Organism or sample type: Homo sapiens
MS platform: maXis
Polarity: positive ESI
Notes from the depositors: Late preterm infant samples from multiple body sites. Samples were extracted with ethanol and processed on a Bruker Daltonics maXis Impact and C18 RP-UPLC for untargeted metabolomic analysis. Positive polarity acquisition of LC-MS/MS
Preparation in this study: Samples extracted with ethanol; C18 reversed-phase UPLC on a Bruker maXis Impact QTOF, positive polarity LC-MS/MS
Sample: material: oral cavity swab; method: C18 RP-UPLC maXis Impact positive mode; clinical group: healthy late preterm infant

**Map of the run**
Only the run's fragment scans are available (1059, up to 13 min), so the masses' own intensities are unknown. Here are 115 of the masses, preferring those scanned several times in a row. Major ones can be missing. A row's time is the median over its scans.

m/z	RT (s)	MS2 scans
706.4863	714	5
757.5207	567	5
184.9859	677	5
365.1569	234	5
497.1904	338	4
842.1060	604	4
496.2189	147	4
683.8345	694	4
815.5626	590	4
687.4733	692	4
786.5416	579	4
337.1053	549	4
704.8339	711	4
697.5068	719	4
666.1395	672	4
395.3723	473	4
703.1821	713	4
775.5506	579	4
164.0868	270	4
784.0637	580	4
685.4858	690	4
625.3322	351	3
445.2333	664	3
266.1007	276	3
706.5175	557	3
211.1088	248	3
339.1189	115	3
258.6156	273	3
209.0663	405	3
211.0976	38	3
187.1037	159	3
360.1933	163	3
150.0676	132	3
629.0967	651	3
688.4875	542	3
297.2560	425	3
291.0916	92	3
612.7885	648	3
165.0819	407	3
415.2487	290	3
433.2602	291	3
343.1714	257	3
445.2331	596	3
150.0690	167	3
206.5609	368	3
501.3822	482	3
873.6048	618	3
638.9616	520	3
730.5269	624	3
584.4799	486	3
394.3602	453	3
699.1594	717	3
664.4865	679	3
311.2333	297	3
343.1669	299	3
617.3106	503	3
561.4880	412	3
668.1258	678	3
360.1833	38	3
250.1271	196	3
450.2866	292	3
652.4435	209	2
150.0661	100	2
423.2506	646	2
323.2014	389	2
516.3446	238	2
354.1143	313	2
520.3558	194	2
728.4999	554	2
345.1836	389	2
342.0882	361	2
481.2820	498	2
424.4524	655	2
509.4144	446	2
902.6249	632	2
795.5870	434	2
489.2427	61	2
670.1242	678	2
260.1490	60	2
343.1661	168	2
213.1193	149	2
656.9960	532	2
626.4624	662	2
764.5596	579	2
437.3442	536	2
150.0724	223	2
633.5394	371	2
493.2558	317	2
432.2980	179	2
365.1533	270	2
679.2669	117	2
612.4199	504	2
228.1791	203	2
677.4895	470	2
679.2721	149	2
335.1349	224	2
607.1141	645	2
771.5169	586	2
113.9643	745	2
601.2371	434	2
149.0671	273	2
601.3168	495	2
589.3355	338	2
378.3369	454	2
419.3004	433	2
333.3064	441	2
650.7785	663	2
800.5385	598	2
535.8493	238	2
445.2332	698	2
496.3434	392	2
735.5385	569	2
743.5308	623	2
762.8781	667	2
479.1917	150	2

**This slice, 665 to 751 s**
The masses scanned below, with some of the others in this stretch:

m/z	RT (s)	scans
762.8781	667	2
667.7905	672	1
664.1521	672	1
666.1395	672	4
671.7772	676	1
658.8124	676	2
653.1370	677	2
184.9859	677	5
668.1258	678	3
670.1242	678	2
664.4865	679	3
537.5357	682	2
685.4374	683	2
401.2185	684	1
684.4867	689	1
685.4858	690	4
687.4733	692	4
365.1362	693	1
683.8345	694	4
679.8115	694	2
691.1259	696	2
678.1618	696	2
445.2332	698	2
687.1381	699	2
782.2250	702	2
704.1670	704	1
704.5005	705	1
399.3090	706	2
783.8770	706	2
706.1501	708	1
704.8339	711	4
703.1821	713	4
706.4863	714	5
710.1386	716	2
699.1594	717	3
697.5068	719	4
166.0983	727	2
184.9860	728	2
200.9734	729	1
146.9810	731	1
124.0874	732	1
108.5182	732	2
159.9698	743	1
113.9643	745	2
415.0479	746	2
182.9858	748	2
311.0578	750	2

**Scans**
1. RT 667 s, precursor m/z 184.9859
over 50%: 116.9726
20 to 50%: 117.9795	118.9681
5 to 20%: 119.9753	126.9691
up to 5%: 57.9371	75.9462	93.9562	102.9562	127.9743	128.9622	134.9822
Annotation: Likely inorganic or metal-containing ion. (p = 0.80)

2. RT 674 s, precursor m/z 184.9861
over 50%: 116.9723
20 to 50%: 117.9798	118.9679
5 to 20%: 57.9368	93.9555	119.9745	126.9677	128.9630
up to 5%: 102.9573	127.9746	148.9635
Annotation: Likely inorganic or metal-containing ion. (p = 0.80)

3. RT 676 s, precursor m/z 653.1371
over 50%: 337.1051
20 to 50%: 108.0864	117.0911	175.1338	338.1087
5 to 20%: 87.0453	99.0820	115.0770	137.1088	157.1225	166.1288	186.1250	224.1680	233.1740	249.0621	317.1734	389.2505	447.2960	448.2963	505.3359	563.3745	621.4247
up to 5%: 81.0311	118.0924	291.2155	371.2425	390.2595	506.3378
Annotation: By mass alone: 137.1088 C8H13N2+, 87.0453 C4H7O2+. Formula: undetermined. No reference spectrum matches.

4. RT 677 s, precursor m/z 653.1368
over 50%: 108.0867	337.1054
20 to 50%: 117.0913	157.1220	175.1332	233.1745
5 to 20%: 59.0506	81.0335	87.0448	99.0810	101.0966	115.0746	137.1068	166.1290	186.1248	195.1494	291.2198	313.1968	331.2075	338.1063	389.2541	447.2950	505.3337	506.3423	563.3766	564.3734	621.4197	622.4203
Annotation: By mass alone: 87.0448 C4H7O2+, 59.0506 C3H7O+. Formula: undetermined. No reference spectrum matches.

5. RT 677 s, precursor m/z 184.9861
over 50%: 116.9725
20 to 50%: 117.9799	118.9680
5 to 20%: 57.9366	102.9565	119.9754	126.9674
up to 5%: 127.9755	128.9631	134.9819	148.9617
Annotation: Likely inorganic or metal-containing ion. (p = 0.80)

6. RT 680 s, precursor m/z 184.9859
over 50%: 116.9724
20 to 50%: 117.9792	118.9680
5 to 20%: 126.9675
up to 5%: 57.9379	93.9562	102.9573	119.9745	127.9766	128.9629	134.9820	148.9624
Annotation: Likely inorganic or metal-containing ion. (p = 0.80)

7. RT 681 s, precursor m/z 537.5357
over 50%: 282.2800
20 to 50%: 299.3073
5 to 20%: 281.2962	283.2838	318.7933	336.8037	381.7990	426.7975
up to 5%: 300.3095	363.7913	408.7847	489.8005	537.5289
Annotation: [M+H]+ of C34H68N2O2; a weak lead is N-[2-(hexadecanoylamino)ethyl]hexadecanamide, CCCCCCCCCCCCCCCC(=O)NCCNC(=O)CCCCCCCCCCCCCCC or something close to it. A better scan would help confirm this. (p = 0.53).
Peak assignments:
- 299.3073: C18H39N2O+
- 282.2800: C18H36NO+
- 281.2962: C18H37N2+

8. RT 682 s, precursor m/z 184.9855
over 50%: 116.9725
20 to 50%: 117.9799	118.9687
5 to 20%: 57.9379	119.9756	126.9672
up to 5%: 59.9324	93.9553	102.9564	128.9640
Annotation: Likely inorganic or metal-containing ion. (p = 0.80)

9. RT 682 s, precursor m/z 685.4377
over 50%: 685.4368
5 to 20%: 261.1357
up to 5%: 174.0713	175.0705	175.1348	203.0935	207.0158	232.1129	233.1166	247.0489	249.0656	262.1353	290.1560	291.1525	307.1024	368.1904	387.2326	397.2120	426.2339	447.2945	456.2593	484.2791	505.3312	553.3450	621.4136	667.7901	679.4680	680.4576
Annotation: Ion formula C42H63NaO4P+; adduct and structure open. Another ion of the same compound would help confirm this.

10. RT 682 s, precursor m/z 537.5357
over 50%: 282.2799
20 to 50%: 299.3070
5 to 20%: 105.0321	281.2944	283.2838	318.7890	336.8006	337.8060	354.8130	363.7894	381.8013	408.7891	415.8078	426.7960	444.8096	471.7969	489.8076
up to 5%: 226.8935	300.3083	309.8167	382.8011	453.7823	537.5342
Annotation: [M+H]+ of C34H68N2O2; a weak lead is N-[2-(hexadecanoylamino)ethyl]hexadecanamide, CCCCCCCCCCCCCCCC(=O)NCCNC(=O)CCCCCCCCCCCCCCC or something close to it. (p = 0.65). Class: Fatty Acyls.
Peak assignments:
- 537.5342: C34H69N2O2+ (precursor)
- 299.3070: C18H39N2O+
- 282.2799: C18H36NO+
- 281.2944: C18H37N2+

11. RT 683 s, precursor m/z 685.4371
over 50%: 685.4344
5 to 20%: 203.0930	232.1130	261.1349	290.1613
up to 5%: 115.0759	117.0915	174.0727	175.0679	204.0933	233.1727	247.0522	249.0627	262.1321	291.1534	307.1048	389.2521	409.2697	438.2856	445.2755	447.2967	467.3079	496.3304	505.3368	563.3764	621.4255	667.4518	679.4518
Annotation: Ion formula probably C42H63NaO4P+. Another ion of the same compound would help confirm this.

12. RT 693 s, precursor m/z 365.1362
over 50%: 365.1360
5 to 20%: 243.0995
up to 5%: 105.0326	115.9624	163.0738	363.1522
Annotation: Ion formula probably C20H22NaO5+. (p = 0.88).
Peak assignments:
- 365.1360: C20H22NaO5+ (precursor)
- 243.0995: C13H16NaO3+ (C7H6O2 lost)
- 163.0738: C8H12NaO2+

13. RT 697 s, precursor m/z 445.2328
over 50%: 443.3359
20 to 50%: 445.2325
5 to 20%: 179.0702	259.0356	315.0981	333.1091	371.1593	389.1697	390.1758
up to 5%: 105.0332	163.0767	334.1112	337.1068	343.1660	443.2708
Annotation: Ion formula probably C20H39NaO7P+.

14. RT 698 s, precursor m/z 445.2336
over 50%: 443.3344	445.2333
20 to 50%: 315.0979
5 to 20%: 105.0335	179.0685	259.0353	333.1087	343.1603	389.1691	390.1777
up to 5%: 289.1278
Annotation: Ion formula probably C20H39NaO7P+.

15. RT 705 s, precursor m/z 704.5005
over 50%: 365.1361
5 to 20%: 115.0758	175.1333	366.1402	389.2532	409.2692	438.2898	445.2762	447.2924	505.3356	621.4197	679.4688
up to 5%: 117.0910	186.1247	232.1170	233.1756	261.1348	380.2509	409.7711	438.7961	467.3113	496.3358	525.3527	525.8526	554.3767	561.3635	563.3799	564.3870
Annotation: Formula candidates: C41H71NO6P+, score 0.09. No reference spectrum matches.

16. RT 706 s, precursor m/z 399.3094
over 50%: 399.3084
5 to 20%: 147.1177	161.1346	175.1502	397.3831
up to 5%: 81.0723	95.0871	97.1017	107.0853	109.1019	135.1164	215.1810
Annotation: Formula candidates: C23H43O5+, score 0.63; C30H39+, score 0.10. If right, neutral C23H42O5, [M+H]+. Assuming C23H43O5+: assigned ions: 215.1810 C16H23+, 175.1502 C13H19+, 161.1346 C12H17+, 147.1177 C11H15+, 135.1164 C10H15+, 109.1019 C8H13+, 107.0853 C8H11+, 97.1017 C7H13+, 95.0871 C7H11+. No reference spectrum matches.

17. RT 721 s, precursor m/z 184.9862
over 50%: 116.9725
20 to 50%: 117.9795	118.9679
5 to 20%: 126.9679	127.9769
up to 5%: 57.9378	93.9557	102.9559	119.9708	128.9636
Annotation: Likely inorganic or metal-containing ion. (p = 0.80)

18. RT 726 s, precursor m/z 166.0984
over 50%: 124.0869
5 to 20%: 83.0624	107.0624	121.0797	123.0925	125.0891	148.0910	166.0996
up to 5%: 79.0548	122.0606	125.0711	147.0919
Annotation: Likely formula C8H11N3O ([M+H]+, ion C8H12N3O+). (p = 0.96). Class: Organonitrogen compounds.
Peak assignments:
- 166.0996: C8H12N3O+ (precursor)
- 125.0711: C6H9N2O+ (C2H3N lost)
- 124.0869: C6H10N3+ (C2H2O lost)
- 123.0925: C7H11N2+ (HNCO lost)
- 122.0606: C7H8NO+ (CH4N2 lost)
- 107.0624: C6H7N2+ (C2H5NO lost)
- 83.0624: C4H7N2+ (C4H5NO lost)
- 79.0548: C6H7+ (C2H5N3O lost)
Chance of each structure for C8H11N3O [M+H]+:
- N-(4,6-dimethylpyrimidin-2-yl)acetamide, CC(=O)Nc1nc(C)cc(C)n1 (0.05)
- N-(2,5-dimethylpyrimidin-4-yl)acetamide, CC(=O)Nc1nc(C)ncc1C (in silico) (0.05)
- none of these (0.90)

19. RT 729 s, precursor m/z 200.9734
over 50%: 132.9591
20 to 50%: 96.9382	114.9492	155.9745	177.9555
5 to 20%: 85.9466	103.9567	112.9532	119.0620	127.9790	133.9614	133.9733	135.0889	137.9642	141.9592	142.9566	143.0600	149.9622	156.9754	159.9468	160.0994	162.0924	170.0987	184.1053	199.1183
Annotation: Likely inorganic or metal-containing ion. (p = 0.80)

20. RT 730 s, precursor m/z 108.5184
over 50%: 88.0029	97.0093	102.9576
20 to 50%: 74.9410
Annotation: Likely inorganic or metal-containing ion. A better scan would help confirm this. (p = 0.78)

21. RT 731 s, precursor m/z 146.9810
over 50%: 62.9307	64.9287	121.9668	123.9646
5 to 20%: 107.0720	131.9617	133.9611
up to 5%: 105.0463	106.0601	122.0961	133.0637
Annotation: Likely inorganic or metal-containing ion. (p = 0.80)

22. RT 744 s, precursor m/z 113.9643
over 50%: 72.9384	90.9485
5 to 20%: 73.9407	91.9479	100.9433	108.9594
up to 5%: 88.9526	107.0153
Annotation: Likely inorganic or metal-containing ion. (p = 0.80)

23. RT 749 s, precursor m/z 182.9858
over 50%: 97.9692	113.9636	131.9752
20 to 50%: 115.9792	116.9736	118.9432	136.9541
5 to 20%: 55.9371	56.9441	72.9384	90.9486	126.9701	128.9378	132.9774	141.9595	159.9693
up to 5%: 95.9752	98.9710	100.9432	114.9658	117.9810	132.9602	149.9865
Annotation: Likely inorganic or metal-containing ion. (p = 0.80)

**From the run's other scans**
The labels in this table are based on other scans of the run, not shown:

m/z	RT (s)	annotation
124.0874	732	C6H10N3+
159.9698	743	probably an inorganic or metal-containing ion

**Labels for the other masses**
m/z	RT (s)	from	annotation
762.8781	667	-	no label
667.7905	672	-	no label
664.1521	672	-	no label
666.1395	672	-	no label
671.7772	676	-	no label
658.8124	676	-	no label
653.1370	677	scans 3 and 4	no label
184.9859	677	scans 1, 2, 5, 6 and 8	probably an inorganic or metal-containing ion
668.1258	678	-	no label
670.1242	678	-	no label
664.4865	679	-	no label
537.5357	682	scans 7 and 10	tentatively N-[2-(hexadecanoylamino)ethyl]hexadecanamide or an isomer, C34H68N2O2 [M+H]+, usually a lab contaminant
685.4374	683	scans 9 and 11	probably C42H63NaO4P+
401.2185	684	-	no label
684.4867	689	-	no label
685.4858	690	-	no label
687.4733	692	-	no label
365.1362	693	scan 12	tentatively C20H22NaO5+
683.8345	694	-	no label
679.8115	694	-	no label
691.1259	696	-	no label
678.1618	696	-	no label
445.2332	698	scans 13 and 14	tentatively C20H39NaO7P+
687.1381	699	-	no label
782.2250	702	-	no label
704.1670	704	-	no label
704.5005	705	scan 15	no label
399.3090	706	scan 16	no label
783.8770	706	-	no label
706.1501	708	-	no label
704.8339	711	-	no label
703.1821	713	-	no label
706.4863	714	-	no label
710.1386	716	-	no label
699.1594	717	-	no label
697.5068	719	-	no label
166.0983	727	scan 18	probably C8H11N3O [M+H]+
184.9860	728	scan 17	probably an inorganic or metal-containing ion
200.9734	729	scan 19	probably an inorganic or metal-containing ion
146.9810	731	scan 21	probably an inorganic or metal-containing ion
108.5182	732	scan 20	probably an inorganic or metal-containing ion
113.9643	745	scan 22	probably an inorganic or metal-containing ion
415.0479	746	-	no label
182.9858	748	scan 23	probably an inorganic or metal-containing ion
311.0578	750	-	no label